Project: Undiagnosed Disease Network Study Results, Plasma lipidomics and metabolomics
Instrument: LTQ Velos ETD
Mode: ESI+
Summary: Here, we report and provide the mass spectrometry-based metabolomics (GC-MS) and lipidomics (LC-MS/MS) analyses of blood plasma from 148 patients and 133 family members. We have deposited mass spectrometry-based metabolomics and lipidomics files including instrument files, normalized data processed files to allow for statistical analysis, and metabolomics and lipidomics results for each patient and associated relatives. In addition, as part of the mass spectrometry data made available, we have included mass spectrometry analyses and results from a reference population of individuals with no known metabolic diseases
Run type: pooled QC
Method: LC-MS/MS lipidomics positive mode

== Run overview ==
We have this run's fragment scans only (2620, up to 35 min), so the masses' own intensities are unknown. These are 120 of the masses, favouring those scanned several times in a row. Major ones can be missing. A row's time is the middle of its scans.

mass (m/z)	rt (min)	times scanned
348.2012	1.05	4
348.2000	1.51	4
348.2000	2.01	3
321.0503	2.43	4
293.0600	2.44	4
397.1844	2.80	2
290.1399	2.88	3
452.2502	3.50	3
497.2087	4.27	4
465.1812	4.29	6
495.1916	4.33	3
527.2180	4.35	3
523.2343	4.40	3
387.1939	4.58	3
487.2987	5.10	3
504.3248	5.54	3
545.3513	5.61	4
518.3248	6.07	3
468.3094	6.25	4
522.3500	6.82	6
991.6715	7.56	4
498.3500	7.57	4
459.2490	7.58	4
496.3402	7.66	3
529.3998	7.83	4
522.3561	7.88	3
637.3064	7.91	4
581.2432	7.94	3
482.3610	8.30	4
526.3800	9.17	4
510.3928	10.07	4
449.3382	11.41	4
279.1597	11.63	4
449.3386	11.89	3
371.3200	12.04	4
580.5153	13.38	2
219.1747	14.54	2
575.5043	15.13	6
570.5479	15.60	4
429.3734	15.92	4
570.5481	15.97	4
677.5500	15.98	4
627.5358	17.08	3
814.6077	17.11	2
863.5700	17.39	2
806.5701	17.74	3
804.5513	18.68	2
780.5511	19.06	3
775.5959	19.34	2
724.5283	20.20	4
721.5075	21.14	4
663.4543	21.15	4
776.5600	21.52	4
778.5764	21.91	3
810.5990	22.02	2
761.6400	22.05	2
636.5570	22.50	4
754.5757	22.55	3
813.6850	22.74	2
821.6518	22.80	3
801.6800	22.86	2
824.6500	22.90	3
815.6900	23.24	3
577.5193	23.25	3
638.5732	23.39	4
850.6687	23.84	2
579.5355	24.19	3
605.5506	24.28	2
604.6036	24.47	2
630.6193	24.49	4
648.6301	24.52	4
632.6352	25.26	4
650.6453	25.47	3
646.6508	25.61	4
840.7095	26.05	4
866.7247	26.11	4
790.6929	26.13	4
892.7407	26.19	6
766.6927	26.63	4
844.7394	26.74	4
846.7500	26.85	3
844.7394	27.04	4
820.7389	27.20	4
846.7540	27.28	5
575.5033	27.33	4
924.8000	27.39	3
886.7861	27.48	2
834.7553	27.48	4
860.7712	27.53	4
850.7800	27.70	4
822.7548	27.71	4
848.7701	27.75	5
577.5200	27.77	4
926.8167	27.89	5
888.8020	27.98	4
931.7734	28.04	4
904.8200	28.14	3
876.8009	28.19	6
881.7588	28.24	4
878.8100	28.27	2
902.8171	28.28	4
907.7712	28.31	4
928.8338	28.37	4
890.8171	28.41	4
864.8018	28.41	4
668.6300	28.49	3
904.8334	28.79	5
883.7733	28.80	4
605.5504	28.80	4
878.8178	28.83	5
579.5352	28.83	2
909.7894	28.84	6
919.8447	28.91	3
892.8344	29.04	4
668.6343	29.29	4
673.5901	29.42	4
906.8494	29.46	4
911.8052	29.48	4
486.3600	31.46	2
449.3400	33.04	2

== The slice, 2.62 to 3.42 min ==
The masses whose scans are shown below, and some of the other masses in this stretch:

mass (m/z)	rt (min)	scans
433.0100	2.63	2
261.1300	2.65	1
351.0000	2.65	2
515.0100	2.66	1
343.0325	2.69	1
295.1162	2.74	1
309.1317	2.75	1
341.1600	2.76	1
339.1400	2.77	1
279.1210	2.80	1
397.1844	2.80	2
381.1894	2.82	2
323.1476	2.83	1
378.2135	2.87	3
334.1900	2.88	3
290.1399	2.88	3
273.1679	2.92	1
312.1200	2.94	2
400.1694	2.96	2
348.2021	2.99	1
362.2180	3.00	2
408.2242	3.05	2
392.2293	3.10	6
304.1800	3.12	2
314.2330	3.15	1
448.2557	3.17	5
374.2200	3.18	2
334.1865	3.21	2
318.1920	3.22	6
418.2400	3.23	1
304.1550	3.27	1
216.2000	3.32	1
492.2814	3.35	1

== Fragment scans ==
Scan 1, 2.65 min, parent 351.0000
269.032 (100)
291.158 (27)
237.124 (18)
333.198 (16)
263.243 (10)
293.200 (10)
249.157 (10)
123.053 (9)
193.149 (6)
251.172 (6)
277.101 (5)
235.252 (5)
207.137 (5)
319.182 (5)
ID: Probably not a sample metabolite as such: salt cluster ion, C8H12O8Na5+. A better scan would help confirm this.

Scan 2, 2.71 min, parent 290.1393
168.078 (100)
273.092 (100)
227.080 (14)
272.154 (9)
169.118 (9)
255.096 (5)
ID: Best ion formula, uncertain: C16H20NO4+. A better scan would help confirm this.

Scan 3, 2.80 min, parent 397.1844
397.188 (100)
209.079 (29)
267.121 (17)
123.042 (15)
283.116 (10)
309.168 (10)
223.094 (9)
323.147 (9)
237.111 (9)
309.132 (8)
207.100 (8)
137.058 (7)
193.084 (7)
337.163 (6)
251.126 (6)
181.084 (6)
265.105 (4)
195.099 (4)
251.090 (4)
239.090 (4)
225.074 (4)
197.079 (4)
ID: Neutral losses: C2H4O2 to 337.163, C6H10O4 to 251.126. Ranked ion formulas (unconfirmed): C18H30NaO8+, score 0.16. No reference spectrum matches.

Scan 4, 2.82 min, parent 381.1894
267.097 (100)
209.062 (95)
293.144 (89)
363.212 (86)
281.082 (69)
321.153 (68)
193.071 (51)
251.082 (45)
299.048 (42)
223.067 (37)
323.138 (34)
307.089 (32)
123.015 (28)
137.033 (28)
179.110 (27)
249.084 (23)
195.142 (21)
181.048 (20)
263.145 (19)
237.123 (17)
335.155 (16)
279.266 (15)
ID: Best ion formula, uncertain: C18H30NaO7+. A better scan would help confirm this. Much of the strong signal is not assigned to this ion.

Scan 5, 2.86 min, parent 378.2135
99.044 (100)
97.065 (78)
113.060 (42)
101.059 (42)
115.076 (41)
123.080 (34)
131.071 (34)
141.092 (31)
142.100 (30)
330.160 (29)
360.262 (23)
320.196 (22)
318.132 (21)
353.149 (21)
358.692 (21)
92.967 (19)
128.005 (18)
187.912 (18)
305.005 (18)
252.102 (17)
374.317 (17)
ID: Low-mass fragments fit 131.071 C6H11O3+, 115.076 C6H11O2+, 113.060 C6H9O2+, 97.065 C6H9O+. Ranked ion formulas (unconfirmed): C17H32NO8+, score 0.23. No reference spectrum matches.

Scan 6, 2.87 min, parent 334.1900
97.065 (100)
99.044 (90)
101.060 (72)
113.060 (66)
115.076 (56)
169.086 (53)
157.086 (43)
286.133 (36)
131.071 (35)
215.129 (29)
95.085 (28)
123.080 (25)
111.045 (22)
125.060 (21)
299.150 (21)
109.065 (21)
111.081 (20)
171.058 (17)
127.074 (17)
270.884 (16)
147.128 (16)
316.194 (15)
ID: Low-mass fragments fit 157.086 C8H13O3+, 131.071 C6H11O3+, 125.060 C7H9O2+, 115.076 C6H11O2+, 113.060 C6H9O2+, 111.081 C7H11O+, 111.045 C6H7O2+, 109.065 C7H9O+, 101.060 C5H9O2+, 97.065 C6H9O+, 95.085 C7H11+. No formula scored well. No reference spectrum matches.

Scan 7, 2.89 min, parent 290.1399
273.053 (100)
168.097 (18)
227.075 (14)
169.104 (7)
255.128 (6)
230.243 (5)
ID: The ion is C16H20NO4+. A better scan would help confirm this. Much of the strong signal is not assigned to this ion.

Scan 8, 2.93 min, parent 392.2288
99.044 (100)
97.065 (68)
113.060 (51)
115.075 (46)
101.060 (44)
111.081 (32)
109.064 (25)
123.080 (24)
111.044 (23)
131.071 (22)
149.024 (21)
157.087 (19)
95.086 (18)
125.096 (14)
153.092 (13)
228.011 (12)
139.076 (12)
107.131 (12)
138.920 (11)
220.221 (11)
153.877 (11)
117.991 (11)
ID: Best ion formula, uncertain: C18H34NO8+.
Annotated peaks:
- 95.086 = C7H11+
- 97.065 = C6H9O+
- 99.044 = C5H7O2+
- 101.060 = C5H9O2+
- 109.064 = C7H9O+
- 111.044 = C6H7O2+
- 111.081 = C7H11O+
- 113.060 = C6H9O2+
- 115.075 = C6H11O2+
- 123.080 = C8H11O+
- 125.096 = C8H13O+
- 131.071 = C6H11O3+
- 139.076 = C8H11O2+
- 149.024 = C8H5O3+
- 153.092 = C9H13O2+
- 157.087 = C8H13O3+

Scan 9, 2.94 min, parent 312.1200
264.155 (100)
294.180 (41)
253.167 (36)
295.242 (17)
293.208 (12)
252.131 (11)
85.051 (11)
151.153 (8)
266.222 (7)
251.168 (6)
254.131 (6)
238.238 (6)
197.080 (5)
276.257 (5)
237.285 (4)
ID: Best ion formula, uncertain: C16H19NNaO4+. This ion alone may not settle the call. Much of the strong signal is not assigned to this ion.

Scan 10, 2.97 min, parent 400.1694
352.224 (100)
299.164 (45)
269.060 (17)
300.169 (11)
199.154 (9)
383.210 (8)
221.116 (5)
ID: Best ion formula, uncertain: C21H26N3O3S+. A better scan would help confirm this.

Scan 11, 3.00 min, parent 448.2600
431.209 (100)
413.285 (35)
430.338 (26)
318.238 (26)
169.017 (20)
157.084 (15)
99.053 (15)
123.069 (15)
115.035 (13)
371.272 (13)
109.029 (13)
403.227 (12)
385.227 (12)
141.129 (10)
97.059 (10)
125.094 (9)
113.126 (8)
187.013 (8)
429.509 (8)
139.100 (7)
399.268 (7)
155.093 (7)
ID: Low-mass fragments fit 155.093 C6H11N4O+, 109.029 C6H5O2+. No formula scored well. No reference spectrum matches.

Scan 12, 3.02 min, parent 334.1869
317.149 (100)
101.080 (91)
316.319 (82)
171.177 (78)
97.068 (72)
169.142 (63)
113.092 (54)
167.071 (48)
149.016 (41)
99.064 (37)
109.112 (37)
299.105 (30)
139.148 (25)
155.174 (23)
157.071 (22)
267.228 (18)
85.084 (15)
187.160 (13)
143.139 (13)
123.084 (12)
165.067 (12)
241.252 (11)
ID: The ion is C15H28NO7+. A better scan would help confirm this. Much of the strong signal is not assigned to this ion.

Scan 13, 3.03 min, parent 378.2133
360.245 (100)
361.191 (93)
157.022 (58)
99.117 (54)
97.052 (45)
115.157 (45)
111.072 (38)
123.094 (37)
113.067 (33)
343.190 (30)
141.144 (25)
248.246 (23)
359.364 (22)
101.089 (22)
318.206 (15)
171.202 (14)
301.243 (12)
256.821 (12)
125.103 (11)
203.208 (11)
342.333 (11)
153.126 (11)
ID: Best ion formula, uncertain: C17H32NO8+. A better scan would help confirm this. Much of the strong signal is not assigned to this ion.

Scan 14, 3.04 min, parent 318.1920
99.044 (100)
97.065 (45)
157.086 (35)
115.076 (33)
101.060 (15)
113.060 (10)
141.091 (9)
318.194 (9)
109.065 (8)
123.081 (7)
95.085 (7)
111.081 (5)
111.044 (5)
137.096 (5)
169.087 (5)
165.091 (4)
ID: Likely formula C15H24O6 ([M+NH4]+, ion C15H28NO6+).
Candidates for C15H24O6 [M+NH4]+, with the chance of each:
- CC=COC1C(C2COC(C)(C)O2)OC2OC(C)(C)OC21 (11%)
- other (89%)
Annotated peaks:
- 95.085 = C7H11+
- 97.065 = C6H9O+
- 99.044 = C5H7O2+
- 101.060 = C5H9O2+
- 109.065 = C7H9O+
- 111.044 = C6H7O2+
- 111.081 = C7H11O+
- 113.060 = C6H9O2+
- 115.076 = C6H11O2+
- 123.081 = C8H11O+
- 137.096 = C9H13O+
- 141.091 = C8H13O2+
- 157.086 = C8H13O3+
- 165.091 = C10H13O2+
- 169.087 = C9H13O3+
- 318.194 = precursor

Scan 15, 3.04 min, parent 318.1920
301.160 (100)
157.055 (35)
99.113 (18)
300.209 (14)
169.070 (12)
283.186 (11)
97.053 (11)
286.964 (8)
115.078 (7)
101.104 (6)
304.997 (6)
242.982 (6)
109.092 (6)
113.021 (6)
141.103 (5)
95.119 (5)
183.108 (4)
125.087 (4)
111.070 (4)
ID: Best ion formula, uncertain: C15H28NO6+. A better scan would help confirm this. Much of the strong signal is not assigned to this ion.

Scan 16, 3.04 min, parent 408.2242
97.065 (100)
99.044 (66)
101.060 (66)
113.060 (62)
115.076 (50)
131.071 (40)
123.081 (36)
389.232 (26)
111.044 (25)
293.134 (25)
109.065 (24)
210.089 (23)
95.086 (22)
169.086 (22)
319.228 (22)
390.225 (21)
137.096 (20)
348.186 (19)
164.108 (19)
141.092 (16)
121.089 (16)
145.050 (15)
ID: Low-mass fragments fit 164.108 C10H14NO+, 141.092 C8H13O2+, 137.096 C9H13O+, 131.071 C6H11O3+, 123.081 C8H11O+, 115.076 C6H11O2+, 113.060 C6H9O2+, 111.044 C6H7O2+, 101.060 C5H9O2+, 99.044 C5H7O2+, 97.065 C6H9O+, 95.086 C7H11+. Ranked ion formulas (unconfirmed): C18H34NO9+, score 0.32; C19H38NO4S2+, score 0.25. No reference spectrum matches.

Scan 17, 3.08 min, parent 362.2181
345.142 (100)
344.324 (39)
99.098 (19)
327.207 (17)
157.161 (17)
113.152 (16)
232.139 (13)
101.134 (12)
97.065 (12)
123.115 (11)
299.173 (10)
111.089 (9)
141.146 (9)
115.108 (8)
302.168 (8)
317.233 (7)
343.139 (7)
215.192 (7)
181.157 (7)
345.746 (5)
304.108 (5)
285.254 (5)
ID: The ion is C17H32NO7+. A better scan would help confirm this. Much of the strong signal is not assigned to this ion.

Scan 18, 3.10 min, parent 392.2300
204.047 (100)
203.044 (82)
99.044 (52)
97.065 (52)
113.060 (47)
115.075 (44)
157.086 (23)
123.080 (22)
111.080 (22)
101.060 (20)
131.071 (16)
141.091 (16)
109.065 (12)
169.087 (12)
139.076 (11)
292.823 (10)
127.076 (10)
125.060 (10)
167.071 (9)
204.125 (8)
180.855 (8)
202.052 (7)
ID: Low-mass fragments fit 169.087 C9H13O3+, 167.071 C9H11O3+, 157.086 C8H13O3+, 131.071 C6H11O3+, 127.076 C7H11O2+, 125.060 C7H9O2+, 115.075 C6H11O2+, 113.060 C6H9O2+, 109.065 C7H9O+, 101.060 C5H9O2+, 99.044 C5H7O2+, 97.065 C6H9O+. No formula scored well. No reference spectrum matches.

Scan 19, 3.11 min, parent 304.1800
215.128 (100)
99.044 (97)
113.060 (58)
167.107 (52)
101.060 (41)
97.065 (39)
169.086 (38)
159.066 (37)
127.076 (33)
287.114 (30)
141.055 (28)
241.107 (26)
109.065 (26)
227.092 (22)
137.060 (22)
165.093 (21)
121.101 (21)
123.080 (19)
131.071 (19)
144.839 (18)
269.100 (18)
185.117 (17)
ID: Low-mass fragments fit 127.076 C7H11O2+, 121.101 C9H13+, 109.065 C7H9O+, 101.060 C5H9O2+, 97.065 C6H9O+. No formula scored well. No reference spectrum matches.

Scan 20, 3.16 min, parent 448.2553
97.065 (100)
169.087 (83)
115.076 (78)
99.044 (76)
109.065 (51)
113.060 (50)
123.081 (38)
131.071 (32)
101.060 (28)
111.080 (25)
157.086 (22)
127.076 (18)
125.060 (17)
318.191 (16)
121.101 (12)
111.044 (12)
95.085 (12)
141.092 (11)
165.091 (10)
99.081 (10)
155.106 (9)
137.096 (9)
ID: Best ion formula, uncertain: C21H38NO9+.
Annotated peaks:
- 95.085 = C7H11+
- 97.065 = C6H9O+
- 99.044 = C5H7O2+
- 99.081 = C6H11O+
- 101.060 = C5H9O2+
- 109.065 = C7H9O+
- 111.044 = C6H7O2+
- 111.080 = C7H11O+
- 113.060 = C6H9O2+
- 115.076 = C6H11O2+
- 121.101 = C9H13+
- 123.081 = C8H11O+
- 125.060 = C7H9O2+
- 127.076 = C7H11O2+
- 131.071 = C6H11O3+
- 137.096 = C9H13O+
- 141.092 = C8H13O2+
- 157.086 = C8H13O3+
- 165.091 = C10H13O2+
- 169.087 = C9H13O3+
- 318.191 = C15H28NO6+

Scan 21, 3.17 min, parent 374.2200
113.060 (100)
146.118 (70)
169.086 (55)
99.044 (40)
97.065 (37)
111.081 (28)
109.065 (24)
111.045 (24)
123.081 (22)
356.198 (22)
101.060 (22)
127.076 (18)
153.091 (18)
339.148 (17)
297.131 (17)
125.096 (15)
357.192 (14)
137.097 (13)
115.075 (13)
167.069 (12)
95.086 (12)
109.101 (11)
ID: Low-mass fragments fit 146.118 C7H16NO2+, 137.097 C9H13O+, 127.076 C7H11O2+, 123.081 C8H11O+, 113.060 C6H9O2+, 111.081 C7H11O+, 111.045 C6H7O2+, 109.101 C8H13+, 109.065 C7H9O+, 101.060 C5H9O2+, 95.086 C7H11+. No formula scored well. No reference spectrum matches.

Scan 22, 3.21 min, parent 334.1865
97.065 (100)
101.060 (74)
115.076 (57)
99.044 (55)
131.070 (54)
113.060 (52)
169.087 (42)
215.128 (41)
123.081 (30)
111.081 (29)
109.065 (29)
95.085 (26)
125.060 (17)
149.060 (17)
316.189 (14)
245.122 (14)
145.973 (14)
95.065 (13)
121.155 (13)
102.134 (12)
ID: Likely formula C15H24O7 ([M+NH4]+, ion C15H28NO7+). A better scan would help confirm this.
Annotated peaks:
- 95.085 = C7H11+
- 97.065 = C6H9O+
- 99.044 = C5H7O2+
- 101.060 = C5H9O2+
- 109.065 = C7H9O+
- 111.081 = C7H11O+
- 113.060 = C6H9O2+
- 115.076 = C6H11O2+
- 123.081 = C8H11O+
- 125.060 = C7H9O2+
- 131.070 = C6H11O3+
- 149.060 = C9H9O2+
- 169.087 = C9H13O3+
- 215.128 = C11H19O4+

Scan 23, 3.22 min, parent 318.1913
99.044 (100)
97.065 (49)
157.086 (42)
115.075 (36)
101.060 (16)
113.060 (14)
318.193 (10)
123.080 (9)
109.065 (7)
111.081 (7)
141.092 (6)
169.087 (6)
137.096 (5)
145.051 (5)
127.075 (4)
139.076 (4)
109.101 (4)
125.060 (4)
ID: Likely formula C15H24O6 ([M+NH4]+, ion C15H28NO6+).
Candidates for C15H24O6 [M+NH4]+, with the chance of each:
- CC=COC1C(C2COC(C)(C)O2)OC2OC(C)(C)OC21 (11%)
- other (89%)
Annotated peaks:
- 97.065 = C6H9O+
- 99.044 = C5H7O2+
- 101.060 = C5H9O2+
- 109.065 = C7H9O+
- 109.101 = C8H13+
- 111.081 = C7H11O+
- 113.060 = C6H9O2+
- 115.075 = C6H11O2+
- 123.080 = C8H11O+
- 125.060 = C7H9O2+
- 127.075 = C7H11O2+
- 137.096 = C9H13O+
- 139.076 = C8H11O2+
- 141.092 = C8H13O2+
- 157.086 = C8H13O3+
- 169.087 = C9H13O3+
- 318.193 = precursor

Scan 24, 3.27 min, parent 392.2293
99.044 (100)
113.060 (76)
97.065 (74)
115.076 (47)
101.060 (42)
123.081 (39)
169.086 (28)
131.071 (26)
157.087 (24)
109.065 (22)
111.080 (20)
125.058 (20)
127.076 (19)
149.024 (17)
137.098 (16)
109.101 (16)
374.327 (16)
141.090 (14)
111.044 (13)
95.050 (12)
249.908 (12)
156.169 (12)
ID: Best ion formula, uncertain: C18H34NO8+.
Annotated peaks:
- 95.050 = C6H7O+
- 97.065 = C6H9O+
- 99.044 = C5H7O2+
- 101.060 = C5H9O2+
- 109.065 = C7H9O+
- 109.101 = C8H13+
- 111.044 = C6H7O2+
- 111.080 = C7H11O+
- 113.060 = C6H9O2+
- 115.076 = C6H11O2+
- 123.081 = C8H11O+
- 127.076 = C7H11O2+
- 131.071 = C6H11O3+
- 149.024 = C8H5O3+
- 157.087 = C8H13O3+
- 169.086 = C9H13O3+

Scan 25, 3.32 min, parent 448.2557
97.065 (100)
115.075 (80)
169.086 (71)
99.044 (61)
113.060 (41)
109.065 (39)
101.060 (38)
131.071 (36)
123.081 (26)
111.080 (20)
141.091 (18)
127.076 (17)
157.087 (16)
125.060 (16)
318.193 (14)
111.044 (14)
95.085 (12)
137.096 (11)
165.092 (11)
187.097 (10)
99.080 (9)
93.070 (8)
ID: Best ion formula, uncertain: C21H38NO9+.
Annotated peaks:
- 93.070 = C7H9+
- 95.085 = C7H11+
- 97.065 = C6H9O+
- 99.044 = C5H7O2+
- 99.080 = C6H11O+
- 101.060 = C5H9O2+
- 109.065 = C7H9O+
- 111.044 = C6H7O2+
- 111.080 = C7H11O+
- 113.060 = C6H9O2+
- 115.075 = C6H11O2+
- 123.081 = C8H11O+
- 125.060 = C7H9O2+
- 127.076 = C7H11O2+
- 131.071 = C6H11O3+
- 137.096 = C9H13O+
- 141.091 = C8H13O2+
- 157.087 = C8H13O3+
- 165.092 = C10H13O2+
- 169.086 = C9H13O3+
- 187.097 = C9H15O4+
- 318.193 = C15H28NO6+

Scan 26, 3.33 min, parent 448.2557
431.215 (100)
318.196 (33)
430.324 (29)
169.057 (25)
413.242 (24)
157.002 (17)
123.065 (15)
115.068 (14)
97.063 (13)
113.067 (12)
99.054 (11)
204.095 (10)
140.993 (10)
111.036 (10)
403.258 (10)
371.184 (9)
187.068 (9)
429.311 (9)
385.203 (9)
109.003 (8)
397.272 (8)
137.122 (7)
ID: Best ion formula, uncertain: C21H38NO9+. A better scan would help confirm this.

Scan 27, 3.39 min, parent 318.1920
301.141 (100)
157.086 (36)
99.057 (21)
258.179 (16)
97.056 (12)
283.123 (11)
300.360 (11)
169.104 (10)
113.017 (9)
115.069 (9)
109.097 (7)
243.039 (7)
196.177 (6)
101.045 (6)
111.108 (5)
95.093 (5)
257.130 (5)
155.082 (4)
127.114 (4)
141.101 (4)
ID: The ion is C15H28NO6+. A better scan would help confirm this. Much of the strong signal is not assigned to this ion.

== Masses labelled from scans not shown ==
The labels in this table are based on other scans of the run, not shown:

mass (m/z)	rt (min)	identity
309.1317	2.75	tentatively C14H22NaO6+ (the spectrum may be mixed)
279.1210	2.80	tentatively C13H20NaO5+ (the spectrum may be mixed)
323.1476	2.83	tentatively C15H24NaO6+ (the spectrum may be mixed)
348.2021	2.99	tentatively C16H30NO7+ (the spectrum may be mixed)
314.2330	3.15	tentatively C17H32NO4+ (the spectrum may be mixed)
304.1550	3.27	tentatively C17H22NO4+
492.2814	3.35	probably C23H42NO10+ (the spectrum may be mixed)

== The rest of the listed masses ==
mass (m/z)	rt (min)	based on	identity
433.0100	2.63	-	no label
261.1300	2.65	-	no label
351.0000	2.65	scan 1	probably a salt cluster ion
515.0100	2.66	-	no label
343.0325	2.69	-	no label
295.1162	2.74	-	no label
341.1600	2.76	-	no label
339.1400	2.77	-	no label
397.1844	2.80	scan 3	no label
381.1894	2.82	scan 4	tentatively C18H30NaO7+ (the spectrum may be mixed)
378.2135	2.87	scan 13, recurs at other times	tentatively C17H32NO8+ (the spectrum may be mixed) (perhaps background, or a peak's tail)
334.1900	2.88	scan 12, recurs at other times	probably C15H28NO7+ (the spectrum may be mixed) (perhaps background, or a peak's tail)
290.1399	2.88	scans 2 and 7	tentatively C16H20NO4+
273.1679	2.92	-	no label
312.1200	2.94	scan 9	tentatively C16H19NNaO4+ (the spectrum may be mixed)
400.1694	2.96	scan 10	tentatively C21H26N3O3S+
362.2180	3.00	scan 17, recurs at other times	probably C17H32NO7+ (the spectrum may be mixed) (perhaps background, or a peak's tail)
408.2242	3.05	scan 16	no label
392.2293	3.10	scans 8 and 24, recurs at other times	tentatively C18H34NO8+ (perhaps background, or a peak's tail)
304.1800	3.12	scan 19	no label
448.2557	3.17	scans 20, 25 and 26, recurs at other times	tentatively C21H38NO9+ (perhaps background, or a peak's tail)
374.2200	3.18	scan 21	no label
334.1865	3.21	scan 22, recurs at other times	probably C15H24O7 [M+NH4]+ (perhaps background, or a peak's tail)
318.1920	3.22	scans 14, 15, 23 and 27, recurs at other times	probably C15H24O6 [M+NH4]+ (perhaps background, or a peak's tail)
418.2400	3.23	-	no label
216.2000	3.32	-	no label